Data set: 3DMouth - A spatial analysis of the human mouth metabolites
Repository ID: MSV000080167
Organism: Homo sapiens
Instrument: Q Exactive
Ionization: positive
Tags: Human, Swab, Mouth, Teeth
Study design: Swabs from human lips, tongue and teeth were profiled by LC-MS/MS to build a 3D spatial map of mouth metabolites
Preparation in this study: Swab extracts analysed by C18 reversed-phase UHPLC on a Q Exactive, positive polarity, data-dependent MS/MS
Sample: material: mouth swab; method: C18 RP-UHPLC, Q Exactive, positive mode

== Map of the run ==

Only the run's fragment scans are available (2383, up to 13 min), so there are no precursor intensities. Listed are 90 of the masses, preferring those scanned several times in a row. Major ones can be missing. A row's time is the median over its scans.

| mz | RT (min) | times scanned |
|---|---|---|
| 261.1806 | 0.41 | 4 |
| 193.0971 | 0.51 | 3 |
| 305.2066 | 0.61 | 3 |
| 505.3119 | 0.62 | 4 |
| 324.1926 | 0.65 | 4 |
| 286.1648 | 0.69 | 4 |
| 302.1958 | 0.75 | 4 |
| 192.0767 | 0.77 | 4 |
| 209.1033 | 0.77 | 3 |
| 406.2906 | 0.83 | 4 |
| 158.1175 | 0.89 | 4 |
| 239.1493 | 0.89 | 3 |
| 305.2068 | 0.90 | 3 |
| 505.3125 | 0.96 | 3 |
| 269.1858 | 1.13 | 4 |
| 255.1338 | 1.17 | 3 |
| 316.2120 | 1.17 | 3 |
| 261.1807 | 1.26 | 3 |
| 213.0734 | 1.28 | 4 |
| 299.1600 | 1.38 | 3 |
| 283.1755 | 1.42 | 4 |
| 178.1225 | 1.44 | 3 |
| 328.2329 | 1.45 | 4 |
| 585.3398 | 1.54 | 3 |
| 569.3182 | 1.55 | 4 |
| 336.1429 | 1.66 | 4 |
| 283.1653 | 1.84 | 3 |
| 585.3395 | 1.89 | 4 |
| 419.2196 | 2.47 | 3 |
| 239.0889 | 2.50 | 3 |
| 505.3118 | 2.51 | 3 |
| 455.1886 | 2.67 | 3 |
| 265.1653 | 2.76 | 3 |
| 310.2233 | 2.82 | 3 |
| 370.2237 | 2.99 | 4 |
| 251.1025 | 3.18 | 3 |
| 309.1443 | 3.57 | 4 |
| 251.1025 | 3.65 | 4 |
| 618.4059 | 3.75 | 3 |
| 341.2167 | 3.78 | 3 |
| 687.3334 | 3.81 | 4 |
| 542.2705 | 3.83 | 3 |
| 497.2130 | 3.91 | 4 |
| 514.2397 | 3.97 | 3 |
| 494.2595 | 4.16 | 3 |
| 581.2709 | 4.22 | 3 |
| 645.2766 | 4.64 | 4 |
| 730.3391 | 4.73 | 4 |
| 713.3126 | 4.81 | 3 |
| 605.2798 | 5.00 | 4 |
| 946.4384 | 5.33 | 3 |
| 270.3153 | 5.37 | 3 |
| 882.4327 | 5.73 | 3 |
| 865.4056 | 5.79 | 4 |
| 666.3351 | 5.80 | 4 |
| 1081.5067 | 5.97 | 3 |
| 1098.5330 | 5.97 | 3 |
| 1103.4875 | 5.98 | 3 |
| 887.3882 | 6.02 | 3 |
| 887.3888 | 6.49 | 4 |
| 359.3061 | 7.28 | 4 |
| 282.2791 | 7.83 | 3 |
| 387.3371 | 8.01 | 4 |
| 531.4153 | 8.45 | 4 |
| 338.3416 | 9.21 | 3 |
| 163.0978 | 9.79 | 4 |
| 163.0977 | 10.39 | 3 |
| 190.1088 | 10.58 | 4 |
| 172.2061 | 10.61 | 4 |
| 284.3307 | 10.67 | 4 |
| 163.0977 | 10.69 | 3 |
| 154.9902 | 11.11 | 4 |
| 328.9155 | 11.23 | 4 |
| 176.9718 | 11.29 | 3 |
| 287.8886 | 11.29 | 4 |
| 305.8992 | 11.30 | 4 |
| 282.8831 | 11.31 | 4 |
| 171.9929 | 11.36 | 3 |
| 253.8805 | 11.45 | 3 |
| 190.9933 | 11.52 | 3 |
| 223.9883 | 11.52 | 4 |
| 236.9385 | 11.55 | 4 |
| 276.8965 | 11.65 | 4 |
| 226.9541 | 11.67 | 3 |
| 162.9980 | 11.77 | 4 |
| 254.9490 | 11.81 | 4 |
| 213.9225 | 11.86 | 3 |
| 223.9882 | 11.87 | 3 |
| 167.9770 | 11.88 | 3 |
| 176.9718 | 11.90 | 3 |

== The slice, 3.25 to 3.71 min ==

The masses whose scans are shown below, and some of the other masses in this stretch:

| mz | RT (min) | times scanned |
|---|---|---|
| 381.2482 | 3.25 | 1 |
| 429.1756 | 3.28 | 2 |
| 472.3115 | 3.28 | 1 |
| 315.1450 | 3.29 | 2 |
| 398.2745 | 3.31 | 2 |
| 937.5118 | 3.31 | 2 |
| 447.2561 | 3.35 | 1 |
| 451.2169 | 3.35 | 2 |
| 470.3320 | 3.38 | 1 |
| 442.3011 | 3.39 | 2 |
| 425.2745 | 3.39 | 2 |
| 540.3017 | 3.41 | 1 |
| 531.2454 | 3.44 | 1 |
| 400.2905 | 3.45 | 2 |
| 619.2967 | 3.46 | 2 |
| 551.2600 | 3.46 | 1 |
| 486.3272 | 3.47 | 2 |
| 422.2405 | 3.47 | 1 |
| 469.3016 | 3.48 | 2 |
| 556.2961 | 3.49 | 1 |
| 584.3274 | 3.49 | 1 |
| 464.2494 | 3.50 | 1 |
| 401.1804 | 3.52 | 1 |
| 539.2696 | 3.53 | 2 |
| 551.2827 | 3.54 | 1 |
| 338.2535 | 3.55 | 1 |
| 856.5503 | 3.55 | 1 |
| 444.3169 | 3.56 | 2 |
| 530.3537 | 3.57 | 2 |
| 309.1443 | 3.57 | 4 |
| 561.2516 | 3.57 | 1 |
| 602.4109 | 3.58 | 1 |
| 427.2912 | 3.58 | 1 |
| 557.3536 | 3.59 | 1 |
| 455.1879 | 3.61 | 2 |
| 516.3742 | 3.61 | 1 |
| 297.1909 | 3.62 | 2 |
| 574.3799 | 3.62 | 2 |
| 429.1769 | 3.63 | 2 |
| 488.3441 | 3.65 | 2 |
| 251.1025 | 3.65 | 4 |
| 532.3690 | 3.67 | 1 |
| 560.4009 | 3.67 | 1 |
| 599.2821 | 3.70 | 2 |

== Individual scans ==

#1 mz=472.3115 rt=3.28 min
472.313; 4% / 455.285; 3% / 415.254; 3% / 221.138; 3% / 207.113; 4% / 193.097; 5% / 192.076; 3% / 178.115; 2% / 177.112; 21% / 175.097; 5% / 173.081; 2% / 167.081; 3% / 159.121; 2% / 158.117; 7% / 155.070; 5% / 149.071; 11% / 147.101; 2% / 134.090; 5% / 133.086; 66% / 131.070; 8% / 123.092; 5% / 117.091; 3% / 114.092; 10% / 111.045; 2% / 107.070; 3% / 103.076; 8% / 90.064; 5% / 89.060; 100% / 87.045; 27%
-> Ion C21H46NO10+, likely [M+NH4]+ of C21H42O10; structure open. Class: Organooxygen compounds.
Candidates for C21H42O10 [M+NH4]+, with the chance of each: C=C(C)OCCOCCOCCOCCOCCOCCOCCOCCOCCO (in silico) (0.08); CC1(C)OCCOCCOCCOCCOCCOCCOCCOCCOCCO1 (in silico) (0.04); none of these (0.88)

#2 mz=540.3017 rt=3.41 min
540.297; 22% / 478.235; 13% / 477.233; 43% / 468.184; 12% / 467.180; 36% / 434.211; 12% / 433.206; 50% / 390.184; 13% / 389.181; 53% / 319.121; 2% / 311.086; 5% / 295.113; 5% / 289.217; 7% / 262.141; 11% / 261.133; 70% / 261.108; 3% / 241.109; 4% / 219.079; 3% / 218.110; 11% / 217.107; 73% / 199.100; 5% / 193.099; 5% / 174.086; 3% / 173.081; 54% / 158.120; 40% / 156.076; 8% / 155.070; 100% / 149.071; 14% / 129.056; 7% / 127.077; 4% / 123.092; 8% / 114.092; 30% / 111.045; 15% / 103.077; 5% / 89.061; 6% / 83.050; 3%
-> Best ion formula, uncertain: C24H46NO12+.

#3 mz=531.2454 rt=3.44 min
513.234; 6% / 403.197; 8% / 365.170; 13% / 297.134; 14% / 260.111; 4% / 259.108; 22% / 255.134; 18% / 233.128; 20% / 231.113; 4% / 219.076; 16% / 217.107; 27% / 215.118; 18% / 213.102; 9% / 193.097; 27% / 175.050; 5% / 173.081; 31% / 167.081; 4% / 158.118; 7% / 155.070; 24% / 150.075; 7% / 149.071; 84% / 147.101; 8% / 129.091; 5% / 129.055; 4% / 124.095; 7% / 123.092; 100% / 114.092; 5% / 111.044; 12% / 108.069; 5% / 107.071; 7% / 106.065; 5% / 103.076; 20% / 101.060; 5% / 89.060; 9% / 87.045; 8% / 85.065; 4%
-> Fragments with one fitting formula: 89.060 C4H9O2+, 87.045 C4H7O2+. Tentative formulas, best first: C26H35N4O8+, score 0.16.

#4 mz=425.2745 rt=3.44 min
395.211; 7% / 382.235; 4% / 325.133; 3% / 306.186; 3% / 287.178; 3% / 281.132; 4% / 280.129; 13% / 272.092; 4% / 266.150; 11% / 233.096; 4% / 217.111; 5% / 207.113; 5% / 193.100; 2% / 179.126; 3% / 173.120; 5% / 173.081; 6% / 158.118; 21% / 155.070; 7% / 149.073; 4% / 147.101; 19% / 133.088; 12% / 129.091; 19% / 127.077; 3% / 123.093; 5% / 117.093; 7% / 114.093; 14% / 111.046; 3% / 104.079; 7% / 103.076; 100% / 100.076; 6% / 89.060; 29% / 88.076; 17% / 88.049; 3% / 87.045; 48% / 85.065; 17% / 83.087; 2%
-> Ion C20H41O9+, likely [M+H]+ of C20H40O9; structure open.

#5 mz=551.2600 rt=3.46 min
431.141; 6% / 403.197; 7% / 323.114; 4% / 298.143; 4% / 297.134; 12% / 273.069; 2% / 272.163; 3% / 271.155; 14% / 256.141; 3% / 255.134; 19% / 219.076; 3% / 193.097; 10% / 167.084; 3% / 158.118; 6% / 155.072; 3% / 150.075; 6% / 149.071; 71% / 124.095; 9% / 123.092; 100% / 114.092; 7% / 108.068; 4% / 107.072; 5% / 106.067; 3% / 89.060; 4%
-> Tentative formulas, best first: C27H39N2O10+, score 0.09.

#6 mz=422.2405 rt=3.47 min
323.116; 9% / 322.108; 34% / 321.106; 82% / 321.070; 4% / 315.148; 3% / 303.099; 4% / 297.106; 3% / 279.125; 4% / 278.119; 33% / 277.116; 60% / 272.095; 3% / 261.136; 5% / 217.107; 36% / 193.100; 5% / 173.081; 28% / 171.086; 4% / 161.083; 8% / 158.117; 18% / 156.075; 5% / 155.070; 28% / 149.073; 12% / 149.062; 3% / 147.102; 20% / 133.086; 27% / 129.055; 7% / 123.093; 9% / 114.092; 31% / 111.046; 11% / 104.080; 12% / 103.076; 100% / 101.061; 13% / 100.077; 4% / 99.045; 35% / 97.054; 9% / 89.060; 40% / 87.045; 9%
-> Best ion formula, uncertain: C19H36NO9+.

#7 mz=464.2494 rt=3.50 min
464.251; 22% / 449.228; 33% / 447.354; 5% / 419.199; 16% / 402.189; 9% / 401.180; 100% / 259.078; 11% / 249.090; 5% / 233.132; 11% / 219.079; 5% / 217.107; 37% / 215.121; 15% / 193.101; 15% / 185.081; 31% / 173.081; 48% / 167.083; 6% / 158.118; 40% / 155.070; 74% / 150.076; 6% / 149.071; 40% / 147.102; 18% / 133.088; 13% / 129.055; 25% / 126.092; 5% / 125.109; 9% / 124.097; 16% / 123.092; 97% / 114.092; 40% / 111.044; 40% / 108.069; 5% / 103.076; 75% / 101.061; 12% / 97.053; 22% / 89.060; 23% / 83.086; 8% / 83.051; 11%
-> Fragments with one fitting formula: 125.109 C7H13N2+, 89.060 C4H9O2+, 83.086 C6H11+. Possible markers: 89.060 (polyethylene glycol unit).

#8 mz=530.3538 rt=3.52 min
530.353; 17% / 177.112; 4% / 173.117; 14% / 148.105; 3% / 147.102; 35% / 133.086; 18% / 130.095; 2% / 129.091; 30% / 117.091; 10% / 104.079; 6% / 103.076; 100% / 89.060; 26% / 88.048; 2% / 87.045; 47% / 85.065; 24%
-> Tentatively C=CCOCCOCCOCCOCCOCCOCCOCCOCCOCCOCCOC (C24H48O11, [M+NH4]+).
Candidates for C24H48O11 [M+NH4]+, with the chance of each: C=CCOCCOCCOCCOCCOCCOCCOCCOCCOCCOCCOC (0.53); C=COCCCOCCOCCOCCOCCOCCOCCOCCOCCOCCOC (0.03); none of these (0.44)

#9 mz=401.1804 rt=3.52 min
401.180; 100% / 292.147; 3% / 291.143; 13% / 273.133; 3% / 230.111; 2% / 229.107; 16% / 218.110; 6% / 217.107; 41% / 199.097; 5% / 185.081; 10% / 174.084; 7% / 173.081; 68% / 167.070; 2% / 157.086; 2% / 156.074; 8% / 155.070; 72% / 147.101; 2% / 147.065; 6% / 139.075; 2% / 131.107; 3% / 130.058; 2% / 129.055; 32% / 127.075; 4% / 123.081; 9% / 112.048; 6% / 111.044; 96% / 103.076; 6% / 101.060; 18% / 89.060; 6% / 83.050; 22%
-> Ion C17H30NaO9+, likely [M+Na]+ of C17H30O9; structure open. This ion alone may not settle the call.

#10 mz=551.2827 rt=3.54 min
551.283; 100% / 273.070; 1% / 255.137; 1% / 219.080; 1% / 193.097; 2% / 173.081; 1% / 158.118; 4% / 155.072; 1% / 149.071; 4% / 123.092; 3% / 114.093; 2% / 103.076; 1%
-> Elutes with scan 8, and the two masses fit one molecule, C24H48O11, as [M+NH4]+ there and [M+K]+ here. The ion is then C24H48KO11+.

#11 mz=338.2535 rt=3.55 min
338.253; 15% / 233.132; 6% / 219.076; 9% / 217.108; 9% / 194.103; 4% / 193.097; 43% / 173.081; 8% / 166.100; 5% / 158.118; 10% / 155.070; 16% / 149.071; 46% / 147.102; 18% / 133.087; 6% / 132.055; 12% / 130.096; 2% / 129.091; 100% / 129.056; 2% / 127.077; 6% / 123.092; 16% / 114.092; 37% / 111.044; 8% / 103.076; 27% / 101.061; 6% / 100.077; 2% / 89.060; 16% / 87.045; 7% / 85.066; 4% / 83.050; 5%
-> Fragments with one fitting formula: 89.060 C4H9O2+, 87.045 C4H7O2+. Possible markers: 89.060 (polyethylene glycol unit).

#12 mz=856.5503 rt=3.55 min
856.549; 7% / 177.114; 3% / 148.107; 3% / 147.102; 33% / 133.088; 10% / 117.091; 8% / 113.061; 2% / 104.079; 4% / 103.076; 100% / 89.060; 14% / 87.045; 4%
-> Tentatively COCCOCCOCCOCCOCCOCCOCCOCCOCCOCCOCCOCCOCCOCCOCCOCCOCCOCCOC (C38H78O19, [M+NH4]+). Class: Organooxygen compounds.
Candidates for C38H78O19 [M+NH4]+, with the chance of each: COCCOCCOCCOCCOCCOCCOCCOCCOCCOCCOCCOCCOCCOCCOCCOCCOCCOCCOC (0.66); none of these (0.34)

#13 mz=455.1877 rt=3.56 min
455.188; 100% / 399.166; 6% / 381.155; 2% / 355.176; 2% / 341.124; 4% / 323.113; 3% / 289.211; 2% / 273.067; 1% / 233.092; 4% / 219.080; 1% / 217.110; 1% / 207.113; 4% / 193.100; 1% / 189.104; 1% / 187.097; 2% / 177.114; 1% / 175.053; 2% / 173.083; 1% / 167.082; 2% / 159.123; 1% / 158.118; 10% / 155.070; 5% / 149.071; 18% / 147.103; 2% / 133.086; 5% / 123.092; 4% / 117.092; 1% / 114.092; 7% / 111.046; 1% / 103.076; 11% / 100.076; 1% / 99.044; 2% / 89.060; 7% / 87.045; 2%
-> Best ion formula, uncertain: C20H32NaO10+. This ion alone may not settle the call.

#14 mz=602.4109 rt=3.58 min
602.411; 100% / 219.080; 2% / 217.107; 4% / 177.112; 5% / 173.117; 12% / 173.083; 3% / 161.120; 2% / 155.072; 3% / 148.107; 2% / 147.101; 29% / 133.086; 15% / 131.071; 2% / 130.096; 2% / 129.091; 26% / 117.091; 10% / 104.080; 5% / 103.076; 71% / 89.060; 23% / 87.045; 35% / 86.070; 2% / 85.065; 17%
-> Best ion formula, uncertain: C28H60NO12+.
Candidates for C28H56O12 [M+NH4]+, with the chance of each: C=CCOCCOCCOCCOCCOCCOCCOCCOCCOCCOCCOCCOC(C)C (0.11); none of these (0.89)

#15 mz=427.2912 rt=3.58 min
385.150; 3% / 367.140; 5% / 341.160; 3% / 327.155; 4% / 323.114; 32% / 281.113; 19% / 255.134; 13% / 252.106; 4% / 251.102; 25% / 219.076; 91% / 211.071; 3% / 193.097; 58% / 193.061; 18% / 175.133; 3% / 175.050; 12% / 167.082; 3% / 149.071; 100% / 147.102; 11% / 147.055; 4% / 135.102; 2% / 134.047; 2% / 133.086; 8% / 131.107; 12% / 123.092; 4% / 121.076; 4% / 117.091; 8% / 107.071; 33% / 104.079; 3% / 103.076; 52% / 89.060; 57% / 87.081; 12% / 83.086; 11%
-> Best ion formula, uncertain: C20H43O9+. Much of the strong signal is not assigned to this ion.

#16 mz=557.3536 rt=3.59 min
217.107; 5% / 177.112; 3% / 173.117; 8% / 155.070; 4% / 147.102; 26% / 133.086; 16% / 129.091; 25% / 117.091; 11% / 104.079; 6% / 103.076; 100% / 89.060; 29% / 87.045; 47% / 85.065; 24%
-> Tentatively C=CCOCCOCCOCCOCCOCCOCCOCCOCCOCCOCCOCCOC (C26H52O12, [M+H]+). Class: Organooxygen compounds.
Candidates for C26H52O12 [M+H]+, with the chance of each: C=CCOCCOCCOCCOCCOCCOCCOCCOCCOCCOCCOCCOC (0.61); COCCOCCOCCOCCOCCOCCOCCOCCOCCOCCOC1CCCCO1 (0.06); C=COCCCOCCOCCOCCOCCOCCOCCOCCOCCOCCOCCOC (0.03); none of these (0.30)

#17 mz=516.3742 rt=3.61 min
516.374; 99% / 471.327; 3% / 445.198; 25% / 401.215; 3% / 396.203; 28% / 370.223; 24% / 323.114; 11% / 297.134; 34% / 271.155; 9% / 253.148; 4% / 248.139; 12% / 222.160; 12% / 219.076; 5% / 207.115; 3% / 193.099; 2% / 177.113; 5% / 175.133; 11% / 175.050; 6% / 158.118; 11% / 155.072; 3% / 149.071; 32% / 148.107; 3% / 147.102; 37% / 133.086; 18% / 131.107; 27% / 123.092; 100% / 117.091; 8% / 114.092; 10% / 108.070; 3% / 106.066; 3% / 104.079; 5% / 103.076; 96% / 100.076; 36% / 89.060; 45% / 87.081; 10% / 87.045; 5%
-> Ion formula C24H54NO10+; adduct and structure open.

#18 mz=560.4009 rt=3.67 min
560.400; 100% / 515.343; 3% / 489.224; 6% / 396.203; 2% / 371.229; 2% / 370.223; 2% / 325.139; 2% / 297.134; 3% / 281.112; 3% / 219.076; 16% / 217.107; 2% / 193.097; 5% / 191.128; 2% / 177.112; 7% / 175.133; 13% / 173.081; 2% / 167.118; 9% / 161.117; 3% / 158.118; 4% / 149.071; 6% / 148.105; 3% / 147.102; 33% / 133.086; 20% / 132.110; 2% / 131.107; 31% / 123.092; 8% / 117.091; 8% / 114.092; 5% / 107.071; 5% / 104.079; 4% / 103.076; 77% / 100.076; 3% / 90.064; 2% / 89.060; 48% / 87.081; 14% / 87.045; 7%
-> Best ion formula, uncertain: C26H58NO11+.

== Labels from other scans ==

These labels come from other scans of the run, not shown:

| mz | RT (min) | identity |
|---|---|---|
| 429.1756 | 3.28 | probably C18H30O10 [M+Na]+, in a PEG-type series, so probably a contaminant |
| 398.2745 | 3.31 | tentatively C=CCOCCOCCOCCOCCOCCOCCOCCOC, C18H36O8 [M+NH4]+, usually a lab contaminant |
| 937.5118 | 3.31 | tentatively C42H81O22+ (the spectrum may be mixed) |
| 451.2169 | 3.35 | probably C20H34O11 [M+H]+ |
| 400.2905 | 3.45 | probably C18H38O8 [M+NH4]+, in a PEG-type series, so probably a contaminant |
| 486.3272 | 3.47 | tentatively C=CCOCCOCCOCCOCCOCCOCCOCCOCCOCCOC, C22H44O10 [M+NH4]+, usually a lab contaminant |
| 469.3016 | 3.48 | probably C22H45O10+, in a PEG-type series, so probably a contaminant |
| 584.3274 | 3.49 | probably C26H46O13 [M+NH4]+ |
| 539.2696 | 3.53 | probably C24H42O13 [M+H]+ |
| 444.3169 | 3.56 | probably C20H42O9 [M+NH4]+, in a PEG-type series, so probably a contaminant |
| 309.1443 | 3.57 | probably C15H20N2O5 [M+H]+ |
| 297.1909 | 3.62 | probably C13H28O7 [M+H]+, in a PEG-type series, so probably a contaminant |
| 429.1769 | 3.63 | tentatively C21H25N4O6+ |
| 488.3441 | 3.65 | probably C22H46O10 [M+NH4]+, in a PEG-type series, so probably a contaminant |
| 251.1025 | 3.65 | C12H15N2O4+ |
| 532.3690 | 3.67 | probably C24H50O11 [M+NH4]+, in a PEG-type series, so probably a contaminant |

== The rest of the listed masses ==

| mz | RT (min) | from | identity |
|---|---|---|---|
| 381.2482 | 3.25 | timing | probably [M+H]+ of the molecule that gives 398.2745 (tentatively C=CCOCCOCCOCCOCCOCCOCCOCCOC), usually a lab contaminant |
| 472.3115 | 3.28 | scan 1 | probably C21H42O10 [M+NH4]+ |
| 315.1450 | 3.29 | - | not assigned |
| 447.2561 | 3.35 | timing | probably [M+Na]+ of the molecule that gives 425.2745 (C20H40O9), in a PEG-type series, so probably a contaminant |
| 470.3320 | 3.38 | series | likely a PEG-type polymer or detergent, one of a series with steps of C2H4O |
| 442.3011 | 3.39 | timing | probably [M+NH4]+ of the molecule that gives 425.2745 (C20H40O9), in a PEG-type series, so probably a contaminant |
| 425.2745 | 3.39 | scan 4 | probably C20H40O9 [M+H]+, in a PEG-type series, so probably a contaminant |
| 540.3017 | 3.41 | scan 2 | tentatively C24H46NO12+ |
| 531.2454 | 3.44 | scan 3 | not assigned |
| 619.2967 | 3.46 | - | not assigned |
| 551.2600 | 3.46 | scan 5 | not assigned |
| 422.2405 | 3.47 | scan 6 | tentatively C19H36NO9+ |
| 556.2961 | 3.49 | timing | probably [M+NH4]+ of the molecule that gives 539.2696 (C24H42O13) |
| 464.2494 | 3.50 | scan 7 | not assigned |
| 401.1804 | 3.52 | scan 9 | probably C17H30O9 [M+Na]+ |
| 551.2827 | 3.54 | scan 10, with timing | probably [M+K]+ of the molecule that gives 530.3537 (tentatively C=CCOCCOCCOCCOCCOCCOCCOCCOCCOCCOCCOC), usually a lab contaminant |
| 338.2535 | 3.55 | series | likely a PEG-type polymer or detergent, one of a series with steps of C2H4O |
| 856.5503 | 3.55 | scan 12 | tentatively COCCOCCOCCOCCOCCOCCOCCOCCOCCOCCOCCOCCOCCOCCOCCOCCOCCOCCOC, C38H78O19 [M+NH4]+, usually a lab contaminant |
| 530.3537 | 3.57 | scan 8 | tentatively C=CCOCCOCCOCCOCCOCCOCCOCCOCCOCCOCCOC, C24H48O11 [M+NH4]+, usually a lab contaminant |
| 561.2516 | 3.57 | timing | probably [M+Na]+ of the molecule that gives 539.2696 (C24H42O13) |
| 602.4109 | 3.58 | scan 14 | tentatively C28H60NO12+, in a PEG-type series, so probably a contaminant |
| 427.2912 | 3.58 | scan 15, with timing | probably [M+H]+ of the molecule that gives 444.3169 (C20H42O9), in a PEG-type series, so probably a contaminant |
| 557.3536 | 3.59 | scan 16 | tentatively C=CCOCCOCCOCCOCCOCCOCCOCCOCCOCCOCCOCCOC, C26H52O12 [M+H]+, usually a lab contaminant |
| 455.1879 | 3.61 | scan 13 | tentatively C20H32NaO10+ |
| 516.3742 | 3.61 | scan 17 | C24H54NO10+ |
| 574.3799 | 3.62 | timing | probably [M+NH4]+ of the molecule that gives 557.3536 (tentatively C=CCOCCOCCOCCOCCOCCOCCOCCOCCOCCOCCOCCOC), usually a lab contaminant |
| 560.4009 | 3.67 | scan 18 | tentatively C26H58NO11+ |
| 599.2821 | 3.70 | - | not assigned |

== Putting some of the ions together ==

- At 3.31 min, 2 masses probably come from one molecule, tentatively C=CCOCCOCCOCCOCCOCCOCCOCCOC (C18H36O8), usually a lab contaminant: 398.2745 [M+NH4]+ and 381.2482 [M+H]+.
- At 3.39 min, 3 masses probably come from one molecule, C20H40O9, in a PEG-type series, so probably a contaminant: 425.2745 [M+H]+, 447.2561 [M+Na]+ and 442.3011 [M+NH4]+.
- At 3.53 min, 3 masses probably come from one molecule, C24H42O13: 539.2696 [M+H]+, 561.2516 [M+Na]+ and 556.2961 [M+NH4]+.
- At 3.56 min, 2 masses probably come from one molecule, C20H42O9, in a PEG-type series, so probably a contaminant: 444.3169 [M+NH4]+ and 427.2912 [M+H]+.
- At 3.57 min, 2 masses probably come from one molecule, tentatively C=CCOCCOCCOCCOCCOCCOCCOCCOCCOCCOCCOC (C24H48O11), usually a lab contaminant: 530.3537 [M+NH4]+ and 551.2827 [M+K]+.
- At 3.59 min, 2 masses probably come from one molecule, tentatively C=CCOCCOCCOCCOCCOCCOCCOCCOCCOCCOCCOCCOC (C26H52O12), usually a lab contaminant: 557.3536 [M+H]+ and 574.3799 [M+NH4]+.